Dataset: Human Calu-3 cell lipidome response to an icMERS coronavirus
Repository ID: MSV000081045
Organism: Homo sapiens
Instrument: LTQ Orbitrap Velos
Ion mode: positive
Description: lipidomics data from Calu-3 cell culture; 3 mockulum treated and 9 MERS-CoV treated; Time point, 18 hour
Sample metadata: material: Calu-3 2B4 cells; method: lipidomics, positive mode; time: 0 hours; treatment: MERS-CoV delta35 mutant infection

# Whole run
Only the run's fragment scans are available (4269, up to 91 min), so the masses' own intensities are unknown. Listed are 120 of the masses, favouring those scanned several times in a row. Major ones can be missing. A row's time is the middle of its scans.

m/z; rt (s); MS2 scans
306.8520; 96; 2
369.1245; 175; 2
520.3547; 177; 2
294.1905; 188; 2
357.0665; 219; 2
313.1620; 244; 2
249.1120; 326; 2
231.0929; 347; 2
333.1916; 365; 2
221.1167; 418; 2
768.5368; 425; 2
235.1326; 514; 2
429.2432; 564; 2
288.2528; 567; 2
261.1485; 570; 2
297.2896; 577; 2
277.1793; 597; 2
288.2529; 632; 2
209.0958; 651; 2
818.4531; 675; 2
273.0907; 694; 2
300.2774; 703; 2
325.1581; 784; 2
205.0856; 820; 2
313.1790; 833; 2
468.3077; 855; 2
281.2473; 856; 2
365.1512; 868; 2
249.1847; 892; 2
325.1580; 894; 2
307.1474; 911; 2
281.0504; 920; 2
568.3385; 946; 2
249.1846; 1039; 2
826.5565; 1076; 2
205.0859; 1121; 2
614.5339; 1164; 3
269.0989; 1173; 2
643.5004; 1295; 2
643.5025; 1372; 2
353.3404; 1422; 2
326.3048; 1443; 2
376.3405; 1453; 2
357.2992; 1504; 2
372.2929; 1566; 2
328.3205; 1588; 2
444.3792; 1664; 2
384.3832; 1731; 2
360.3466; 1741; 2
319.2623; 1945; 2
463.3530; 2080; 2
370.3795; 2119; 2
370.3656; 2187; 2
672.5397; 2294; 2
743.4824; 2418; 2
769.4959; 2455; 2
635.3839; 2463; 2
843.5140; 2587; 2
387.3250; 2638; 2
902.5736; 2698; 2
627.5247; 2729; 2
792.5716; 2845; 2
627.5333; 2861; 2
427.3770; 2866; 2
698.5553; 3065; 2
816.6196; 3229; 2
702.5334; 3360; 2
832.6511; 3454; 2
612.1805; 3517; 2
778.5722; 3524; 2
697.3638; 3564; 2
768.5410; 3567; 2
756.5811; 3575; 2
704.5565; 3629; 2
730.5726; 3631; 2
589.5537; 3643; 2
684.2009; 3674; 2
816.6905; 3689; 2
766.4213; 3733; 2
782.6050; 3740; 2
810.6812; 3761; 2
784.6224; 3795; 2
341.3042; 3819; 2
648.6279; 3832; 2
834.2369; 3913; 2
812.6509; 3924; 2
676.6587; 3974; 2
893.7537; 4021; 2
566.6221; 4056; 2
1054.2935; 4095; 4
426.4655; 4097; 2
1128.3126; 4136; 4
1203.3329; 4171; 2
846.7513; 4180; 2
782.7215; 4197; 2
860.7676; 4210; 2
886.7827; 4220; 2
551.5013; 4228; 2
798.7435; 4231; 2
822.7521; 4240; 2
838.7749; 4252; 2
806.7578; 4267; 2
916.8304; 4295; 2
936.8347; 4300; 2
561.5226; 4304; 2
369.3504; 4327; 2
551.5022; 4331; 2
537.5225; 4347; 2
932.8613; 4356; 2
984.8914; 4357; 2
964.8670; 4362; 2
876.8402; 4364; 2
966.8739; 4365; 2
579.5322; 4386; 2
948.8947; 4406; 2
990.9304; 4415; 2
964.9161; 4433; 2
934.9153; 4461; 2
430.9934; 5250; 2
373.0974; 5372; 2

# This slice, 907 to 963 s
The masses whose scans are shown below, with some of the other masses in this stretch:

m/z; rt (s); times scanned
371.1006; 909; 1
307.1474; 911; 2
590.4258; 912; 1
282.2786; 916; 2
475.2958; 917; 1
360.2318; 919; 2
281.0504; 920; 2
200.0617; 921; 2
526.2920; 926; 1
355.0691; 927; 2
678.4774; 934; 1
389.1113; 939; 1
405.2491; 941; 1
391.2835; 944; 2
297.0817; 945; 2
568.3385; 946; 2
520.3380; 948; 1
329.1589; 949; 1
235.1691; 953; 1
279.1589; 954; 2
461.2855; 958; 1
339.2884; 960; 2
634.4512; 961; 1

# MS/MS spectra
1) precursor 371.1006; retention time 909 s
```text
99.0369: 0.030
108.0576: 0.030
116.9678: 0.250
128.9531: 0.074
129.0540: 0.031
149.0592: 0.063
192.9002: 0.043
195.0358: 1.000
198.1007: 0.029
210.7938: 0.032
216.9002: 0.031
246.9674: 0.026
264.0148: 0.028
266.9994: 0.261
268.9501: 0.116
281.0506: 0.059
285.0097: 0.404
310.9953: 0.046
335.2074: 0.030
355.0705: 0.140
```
Likely siloxane background ion.

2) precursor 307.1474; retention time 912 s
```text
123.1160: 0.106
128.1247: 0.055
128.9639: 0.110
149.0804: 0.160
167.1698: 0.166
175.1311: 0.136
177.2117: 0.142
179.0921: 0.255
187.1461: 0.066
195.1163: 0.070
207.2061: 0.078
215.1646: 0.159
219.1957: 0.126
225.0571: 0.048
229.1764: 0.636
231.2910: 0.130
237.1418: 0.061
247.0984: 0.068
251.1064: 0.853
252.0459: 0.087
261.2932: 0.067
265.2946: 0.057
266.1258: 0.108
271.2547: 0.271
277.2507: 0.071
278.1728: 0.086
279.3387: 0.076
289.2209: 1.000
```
Best ion formula, uncertain: C24H19+. This scan alone may not settle the call.

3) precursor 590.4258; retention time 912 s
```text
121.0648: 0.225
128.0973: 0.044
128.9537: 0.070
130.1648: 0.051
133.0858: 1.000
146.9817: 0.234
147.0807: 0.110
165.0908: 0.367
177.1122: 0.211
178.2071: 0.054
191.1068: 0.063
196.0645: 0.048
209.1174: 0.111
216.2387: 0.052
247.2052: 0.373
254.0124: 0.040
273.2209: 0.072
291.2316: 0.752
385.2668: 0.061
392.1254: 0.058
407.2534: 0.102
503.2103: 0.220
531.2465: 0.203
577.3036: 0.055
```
Tentatively CCCCCCCCCc1ccc(OCCOCCOCCOCCOCCOCCOCCOCCO)cc1 or a related isomer (C31H56O9, [M+NH4]+).
Possible structures for C31H56O9 [M+NH4]+ (probability):
- CCCCCCCCCc1ccc(OCCOCCOCCOCCOCCOCCOCCOCCO)cc1, p=40%
- CCCCCCC(C)(C)c1ccc(OCCOCCOCCOCCOCCOCCOCCOCCO)cc1, p=8%
- CCCCC(CCCC)c1ccc(OCCOCCOCCOCCOCCOCCOCCOCCO)cc1, p=4%
- CCC(C)CCC(CC)c1ccc(OCCOCCOCCOCCOCCOCCOCCOCCO)cc1, p=4%
- other, p=44%
Assigned peaks:
- m/z 121.0648 C8H9O+
- m/z 147.0807 C10H11O+
- m/z 165.0908 C10H13O2+
- m/z 191.1068 C12H15O2+
- m/z 209.1174 C12H17O3+
- m/z 247.2052 C17H27O+
- m/z 273.2209 C19H29O+
- m/z 291.2316 C19H31O2+

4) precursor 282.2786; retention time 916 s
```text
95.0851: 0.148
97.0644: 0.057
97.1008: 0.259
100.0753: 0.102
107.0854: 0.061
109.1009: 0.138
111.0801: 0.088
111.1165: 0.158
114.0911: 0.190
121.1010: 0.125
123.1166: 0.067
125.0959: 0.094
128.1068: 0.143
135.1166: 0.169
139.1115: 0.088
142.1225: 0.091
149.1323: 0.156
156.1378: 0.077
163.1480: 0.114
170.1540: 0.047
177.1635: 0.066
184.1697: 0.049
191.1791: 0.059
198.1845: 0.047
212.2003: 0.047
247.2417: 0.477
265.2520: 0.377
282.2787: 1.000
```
FA 18:1 amide, C18H35NO, [M+H]+ (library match).
Assigned peaks:
- m/z 95.0851 C7H11+
- m/z 97.0644 C6H9O+
- m/z 97.1008 C7H13+
- m/z 100.0753 C5H10NO+
- m/z 107.0854 C8H11+
- m/z 109.1009 C8H13+
- m/z 111.0801 C7H11O+
- m/z 111.1165 C8H15+
- m/z 114.0911 C6H12NO+
- m/z 121.1010 C9H13+
- m/z 123.1166 C9H15+
- m/z 125.0959 C8H13O+
- m/z 128.1068 C7H14NO+
- m/z 135.1166 C10H15+
- m/z 139.1115 C9H15O+
- m/z 142.1225 C8H16NO+
- m/z 149.1323 C11H17+
- m/z 156.1378 C9H18NO+
- m/z 170.1540 C10H20NO+
- m/z 184.1697 C11H22NO+ loss of C7H14
- m/z 198.1845 C12H24NO+ loss of C6H12
- m/z 212.2003 C13H26NO+ loss of C5H10
- m/z 247.2417 C18H31+ loss of H2O + NH3
- m/z 265.2520 C18H33O+ loss of NH3
- m/z 282.2787 C18H36NO+ (precursor)

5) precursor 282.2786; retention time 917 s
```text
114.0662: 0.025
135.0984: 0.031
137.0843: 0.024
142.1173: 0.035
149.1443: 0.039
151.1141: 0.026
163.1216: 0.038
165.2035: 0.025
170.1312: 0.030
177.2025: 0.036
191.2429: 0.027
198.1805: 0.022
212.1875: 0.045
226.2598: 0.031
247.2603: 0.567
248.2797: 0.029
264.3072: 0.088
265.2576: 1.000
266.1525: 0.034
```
Best ion formula, uncertain: C18H36NO+. Some main peaks are unassigned, so the spectrum may be mixed.

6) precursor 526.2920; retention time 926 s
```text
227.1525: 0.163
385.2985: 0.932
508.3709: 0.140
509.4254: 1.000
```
Best ion formula, uncertain: C27H45NO7P+. This scan alone may not settle the call. Some main peaks are unassigned, so the spectrum may be mixed.

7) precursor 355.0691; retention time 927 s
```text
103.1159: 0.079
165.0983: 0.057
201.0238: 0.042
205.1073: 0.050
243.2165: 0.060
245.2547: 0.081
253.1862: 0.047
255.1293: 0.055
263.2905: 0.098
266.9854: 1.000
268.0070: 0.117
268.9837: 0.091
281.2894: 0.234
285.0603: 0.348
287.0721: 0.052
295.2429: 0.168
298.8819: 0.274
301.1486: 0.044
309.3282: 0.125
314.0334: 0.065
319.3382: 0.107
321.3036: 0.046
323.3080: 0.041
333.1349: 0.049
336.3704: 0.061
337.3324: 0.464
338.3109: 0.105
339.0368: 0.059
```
Likely siloxane background ion. This scan alone may not settle the call.

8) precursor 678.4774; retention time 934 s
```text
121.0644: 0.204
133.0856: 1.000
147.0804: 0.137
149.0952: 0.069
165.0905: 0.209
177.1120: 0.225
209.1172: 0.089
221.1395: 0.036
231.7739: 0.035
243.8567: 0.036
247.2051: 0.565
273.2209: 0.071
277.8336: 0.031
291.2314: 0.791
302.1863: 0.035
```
Tentatively CCCCCCCCCc1ccc(OCCOCCOCCOCCOCCOCCOCCOCCOCCOCCO)cc1 or a related isomer (C35H64O11, [M+NH4]+).
Possible structures for C35H64O11 [M+NH4]+ (probability):
- CCCCCCCCCc1ccc(OCCOCCOCCOCCOCCOCCOCCOCCOCCOCCO)cc1, p=34%
- CC(C)CC(C)CC(C)c1ccc(OCCOCCOCCOCCOCCOCCOCCOCCOCCOCCO)cc1, p=6%
- CCC(C)CCC(CC)c1ccc(OCCOCCOCCOCCOCCOCCOCCOCCOCCOCCO)cc1, p=6%
- CCCCCCC(C)(C)c1ccc(OCCOCCOCCOCCOCCOCCOCCOCCOCCOCCO)cc1, p=4%
- CC(C)CCCCCCc1ccc(OCCOCCOCCOCCOCCOCCOCCOCCOCCOCCO)cc1, p=3%
- other, p=47%
Assigned peaks:
- m/z 121.0644 C8H9O+
- m/z 133.0856 C6H13O3+
- m/z 147.0804 C10H11O+
- m/z 149.0952 C10H13O+
- m/z 165.0905 C10H13O2+
- m/z 177.1120 C8H17O4+
- m/z 209.1172 C12H17O3+
- m/z 247.2051 C17H27O+
- m/z 273.2209 C19H29O+
- m/z 291.2314 C19H31O2+

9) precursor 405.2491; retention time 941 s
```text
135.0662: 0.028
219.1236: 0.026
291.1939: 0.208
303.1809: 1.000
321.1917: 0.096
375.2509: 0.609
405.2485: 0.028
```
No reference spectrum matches. Formula candidates: C21H33N4O4+, score 0.17.

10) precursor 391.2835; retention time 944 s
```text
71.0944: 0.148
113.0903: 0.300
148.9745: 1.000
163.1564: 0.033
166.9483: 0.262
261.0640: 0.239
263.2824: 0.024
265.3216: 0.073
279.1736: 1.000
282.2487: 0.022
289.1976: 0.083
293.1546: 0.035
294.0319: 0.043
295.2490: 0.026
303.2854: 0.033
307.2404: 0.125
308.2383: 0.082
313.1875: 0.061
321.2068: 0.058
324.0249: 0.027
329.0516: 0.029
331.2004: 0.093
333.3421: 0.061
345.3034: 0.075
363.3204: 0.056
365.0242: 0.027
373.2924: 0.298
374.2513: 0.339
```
Best ion formula, uncertain: C24H39O4+. This scan alone may not settle the call. Some main peaks are unassigned, so the spectrum may be mixed.

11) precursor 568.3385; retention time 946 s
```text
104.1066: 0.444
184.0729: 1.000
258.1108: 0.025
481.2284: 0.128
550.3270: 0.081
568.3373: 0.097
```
LPC 22:6, C30H50NO7P, [M+H]+; lysophosphatidylcholine by its class-specific fragments.
Assigned peaks:
- m/z 104.1066 C5H14NO+
- m/z 184.0729 C5H15NO4P+
- m/z 550.3270 C30H49NO6P+ loss of H2O
- m/z 568.3373 C30H51NO7P+ (precursor)

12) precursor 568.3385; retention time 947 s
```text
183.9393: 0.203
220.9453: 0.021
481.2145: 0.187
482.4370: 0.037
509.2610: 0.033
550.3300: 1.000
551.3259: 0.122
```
Likely the lipid LPC 22:6 (C30H50NO7P, [M+H]+). This scan alone may not settle the call.
Assigned peaks:
- m/z 550.3300 C30H49NO6P+ loss of H2O

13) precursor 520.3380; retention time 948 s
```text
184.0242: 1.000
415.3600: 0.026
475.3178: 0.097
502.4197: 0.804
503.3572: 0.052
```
Best ion formula, uncertain: C26H51NO7P+.

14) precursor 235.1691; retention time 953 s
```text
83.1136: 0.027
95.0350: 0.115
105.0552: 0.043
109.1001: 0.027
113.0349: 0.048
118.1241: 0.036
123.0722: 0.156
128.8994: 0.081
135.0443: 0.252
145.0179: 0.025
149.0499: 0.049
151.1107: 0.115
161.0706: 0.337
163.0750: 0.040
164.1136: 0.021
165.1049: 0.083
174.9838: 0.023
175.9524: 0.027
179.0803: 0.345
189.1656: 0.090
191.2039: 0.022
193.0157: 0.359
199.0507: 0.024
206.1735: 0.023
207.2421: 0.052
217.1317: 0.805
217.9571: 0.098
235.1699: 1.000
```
Ion formula C15H23O2+; adduct and structure open. This scan alone may not settle the call. Some main peaks are unassigned, so the spectrum may be mixed.

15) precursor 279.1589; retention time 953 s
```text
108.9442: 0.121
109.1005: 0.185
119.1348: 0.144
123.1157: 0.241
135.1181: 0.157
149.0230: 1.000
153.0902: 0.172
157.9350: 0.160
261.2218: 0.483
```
C16H23O4+; most likely C16H22O4 as [M+H]+. No structure assigned.
Possible structures for C16H22O4 [M+H]+ (probability):
- Dibutyl phthalate, CCCCOC(=O)c1ccccc1C(=O)OCCCC, p=30%
- Diisobutyl phthalate, CC(C)COC(=O)c1ccccc1C(=O)OCC(C)C, p=3%
- other, p=67%
Assigned peaks:
- m/z 109.1005 C8H13+
- m/z 123.1157 C9H15+
- m/z 149.0230 C8H5O3+
- m/z 153.0902 C9H13O2+

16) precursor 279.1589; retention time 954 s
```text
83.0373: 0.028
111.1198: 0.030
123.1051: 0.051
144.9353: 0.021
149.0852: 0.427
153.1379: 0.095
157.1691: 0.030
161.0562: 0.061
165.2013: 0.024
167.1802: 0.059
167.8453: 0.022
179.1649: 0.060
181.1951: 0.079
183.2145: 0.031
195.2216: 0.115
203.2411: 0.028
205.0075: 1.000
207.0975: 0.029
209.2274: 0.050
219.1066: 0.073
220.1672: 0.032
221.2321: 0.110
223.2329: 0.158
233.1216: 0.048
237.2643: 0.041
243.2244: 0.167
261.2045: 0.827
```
Ion formula C16H23O4+; adduct and structure open. This scan alone may not settle the call. Some main peaks are unassigned, so the spectrum may be mixed.

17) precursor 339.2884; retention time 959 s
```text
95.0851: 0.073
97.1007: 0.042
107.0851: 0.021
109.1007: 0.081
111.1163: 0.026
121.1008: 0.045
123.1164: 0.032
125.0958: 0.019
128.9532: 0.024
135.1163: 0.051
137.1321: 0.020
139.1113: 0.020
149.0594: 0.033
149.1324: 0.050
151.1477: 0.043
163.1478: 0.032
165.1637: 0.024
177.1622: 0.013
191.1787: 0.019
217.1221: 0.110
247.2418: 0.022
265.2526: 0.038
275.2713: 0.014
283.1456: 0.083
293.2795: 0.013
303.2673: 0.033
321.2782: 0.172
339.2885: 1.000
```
Ion formula C21H39O3+; adduct and structure open.
Assigned peaks:
- m/z 95.0851 C7H11+
- m/z 97.1007 C7H13+
- m/z 107.0851 C8H11+
- m/z 109.1007 C8H13+
- m/z 111.1163 C8H15+
- m/z 121.1008 C9H13+
- m/z 123.1164 C9H15+
- m/z 125.0958 C8H13O+
- m/z 135.1163 C10H15+
- m/z 137.1321 C10H17+
- m/z 139.1113 C9H15O+
- m/z 149.1324 C11H17+
- m/z 151.1477 C11H19+
- m/z 163.1478 C12H19+
- m/z 165.1637 C12H21+
- m/z 191.1787 C14H23+
- m/z 247.2418 C18H31+ loss of C3H8O3
- m/z 265.2526 C18H33O+ loss of C3H6O2
- m/z 303.2673 C21H35O+ loss of 2 H2O
- m/z 321.2782 C21H37O2+ loss of H2O
- m/z 339.2885 C21H39O3+ (precursor)

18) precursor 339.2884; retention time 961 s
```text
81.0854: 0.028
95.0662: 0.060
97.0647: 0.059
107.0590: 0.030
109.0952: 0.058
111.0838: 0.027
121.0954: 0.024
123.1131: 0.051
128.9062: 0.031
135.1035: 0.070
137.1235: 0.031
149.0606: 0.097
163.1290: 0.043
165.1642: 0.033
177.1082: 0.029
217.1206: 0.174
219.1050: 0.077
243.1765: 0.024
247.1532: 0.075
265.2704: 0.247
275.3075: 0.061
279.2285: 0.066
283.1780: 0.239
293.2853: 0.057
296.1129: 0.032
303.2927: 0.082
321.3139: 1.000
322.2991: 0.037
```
Ion formula C21H39O3+; adduct and structure open. This scan alone may not settle the call. Some main peaks are unassigned, so the spectrum may be mixed.

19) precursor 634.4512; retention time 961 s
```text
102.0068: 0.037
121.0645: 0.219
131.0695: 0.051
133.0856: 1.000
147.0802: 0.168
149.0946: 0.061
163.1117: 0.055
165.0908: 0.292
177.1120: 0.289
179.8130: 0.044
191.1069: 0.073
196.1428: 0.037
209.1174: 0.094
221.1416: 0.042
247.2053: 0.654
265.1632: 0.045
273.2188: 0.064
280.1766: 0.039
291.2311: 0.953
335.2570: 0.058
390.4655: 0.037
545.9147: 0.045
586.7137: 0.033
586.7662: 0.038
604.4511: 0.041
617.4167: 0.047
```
Tentatively Nonoxynol-9, CCCCCCCCCc1ccc(OCCOCCOCCOCCOCCOCCOCCOCCOCCO)cc1 (C33H60O10, [M+NH4]+).
Possible structures for C33H60O10 [M+NH4]+ (probability):
- Nonoxynol-9, CCCCCCCCCc1ccc(OCCOCCOCCOCCOCCOCCOCCOCCOCCO)cc1, p=66%
- CCC(C)CC(C)(CC)c1ccc(OCCOCCOCCOCCOCCOCCOCCOCCOCCO)cc1, p=6%
- CCC(C)CCC(CC)c1ccc(OCCOCCOCCOCCOCCOCCOCCOCCOCCO)cc1, p=5%
- CCCCCCC(C)(C)c1ccc(OCCOCCOCCOCCOCCOCCOCCOCCOCCO)cc1, p=4%
- other, p=19%
Assigned peaks:
- m/z 121.0645 C8H9O+
- m/z 131.0695 C6H11O3+
- m/z 133.0856 C6H13O3+
- m/z 147.0802 C10H11O+
- m/z 163.1117 C11H15O+
- m/z 165.0908 C10H13O2+
- m/z 177.1120 C8H17O4+
- m/z 191.1069 C12H15O2+
- m/z 209.1174 C12H17O3+
- m/z 247.2053 C17H27O+
- m/z 265.1632 C12H25O6+
- m/z 291.2311 C19H31O2+
- m/z 335.2570 C21H35O3+

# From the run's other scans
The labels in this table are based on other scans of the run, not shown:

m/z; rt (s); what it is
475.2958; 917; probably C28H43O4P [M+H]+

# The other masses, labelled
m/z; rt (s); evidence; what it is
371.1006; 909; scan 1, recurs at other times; probably a siloxane background ion (perhaps background, or a peak's tail)
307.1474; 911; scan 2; tentatively C24H19+
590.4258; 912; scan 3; tentatively CCCCCCCCCc1ccc(OCCOCCOCCOCCOCCOCCOCCOCCO)cc1 or an isomer, C31H56O9 [M+NH4]+, usually a lab contaminant
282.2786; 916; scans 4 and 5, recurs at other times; putatively FA 18:1 amide, C18H35NO [M+H]+, usually a lab contaminant (perhaps background, or a peak's tail)
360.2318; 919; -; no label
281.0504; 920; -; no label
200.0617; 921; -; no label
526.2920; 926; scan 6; tentatively C27H45NO7P+ (the spectrum may be mixed)
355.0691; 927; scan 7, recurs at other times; probably a siloxane background ion (perhaps background, or a peak's tail)
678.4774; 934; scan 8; tentatively CCCCCCCCCc1ccc(OCCOCCOCCOCCOCCOCCOCCOCCOCCOCCO)cc1 or an isomer, C35H64O11 [M+NH4]+, usually a lab contaminant
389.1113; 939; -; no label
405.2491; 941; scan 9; no label
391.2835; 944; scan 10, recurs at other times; tentatively C24H39O4+ (the spectrum may be mixed) (perhaps background, or a peak's tail)
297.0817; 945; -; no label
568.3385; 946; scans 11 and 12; LPC 22:6, C30H50NO7P [M+H]+
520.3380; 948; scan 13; tentatively C26H51NO7P+
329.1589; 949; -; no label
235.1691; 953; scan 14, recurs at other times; probably C15H23O2+ (the spectrum may be mixed) (perhaps background, or a peak's tail)
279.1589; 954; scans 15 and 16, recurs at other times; probably C16H22O4 [M+H]+ (perhaps background, or a peak's tail)
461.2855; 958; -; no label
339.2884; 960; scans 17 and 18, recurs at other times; C21H39O3+ (perhaps background, or a peak's tail)
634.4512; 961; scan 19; tentatively Nonoxynol-9, C33H60O10 [M+NH4]+, usually a lab contaminant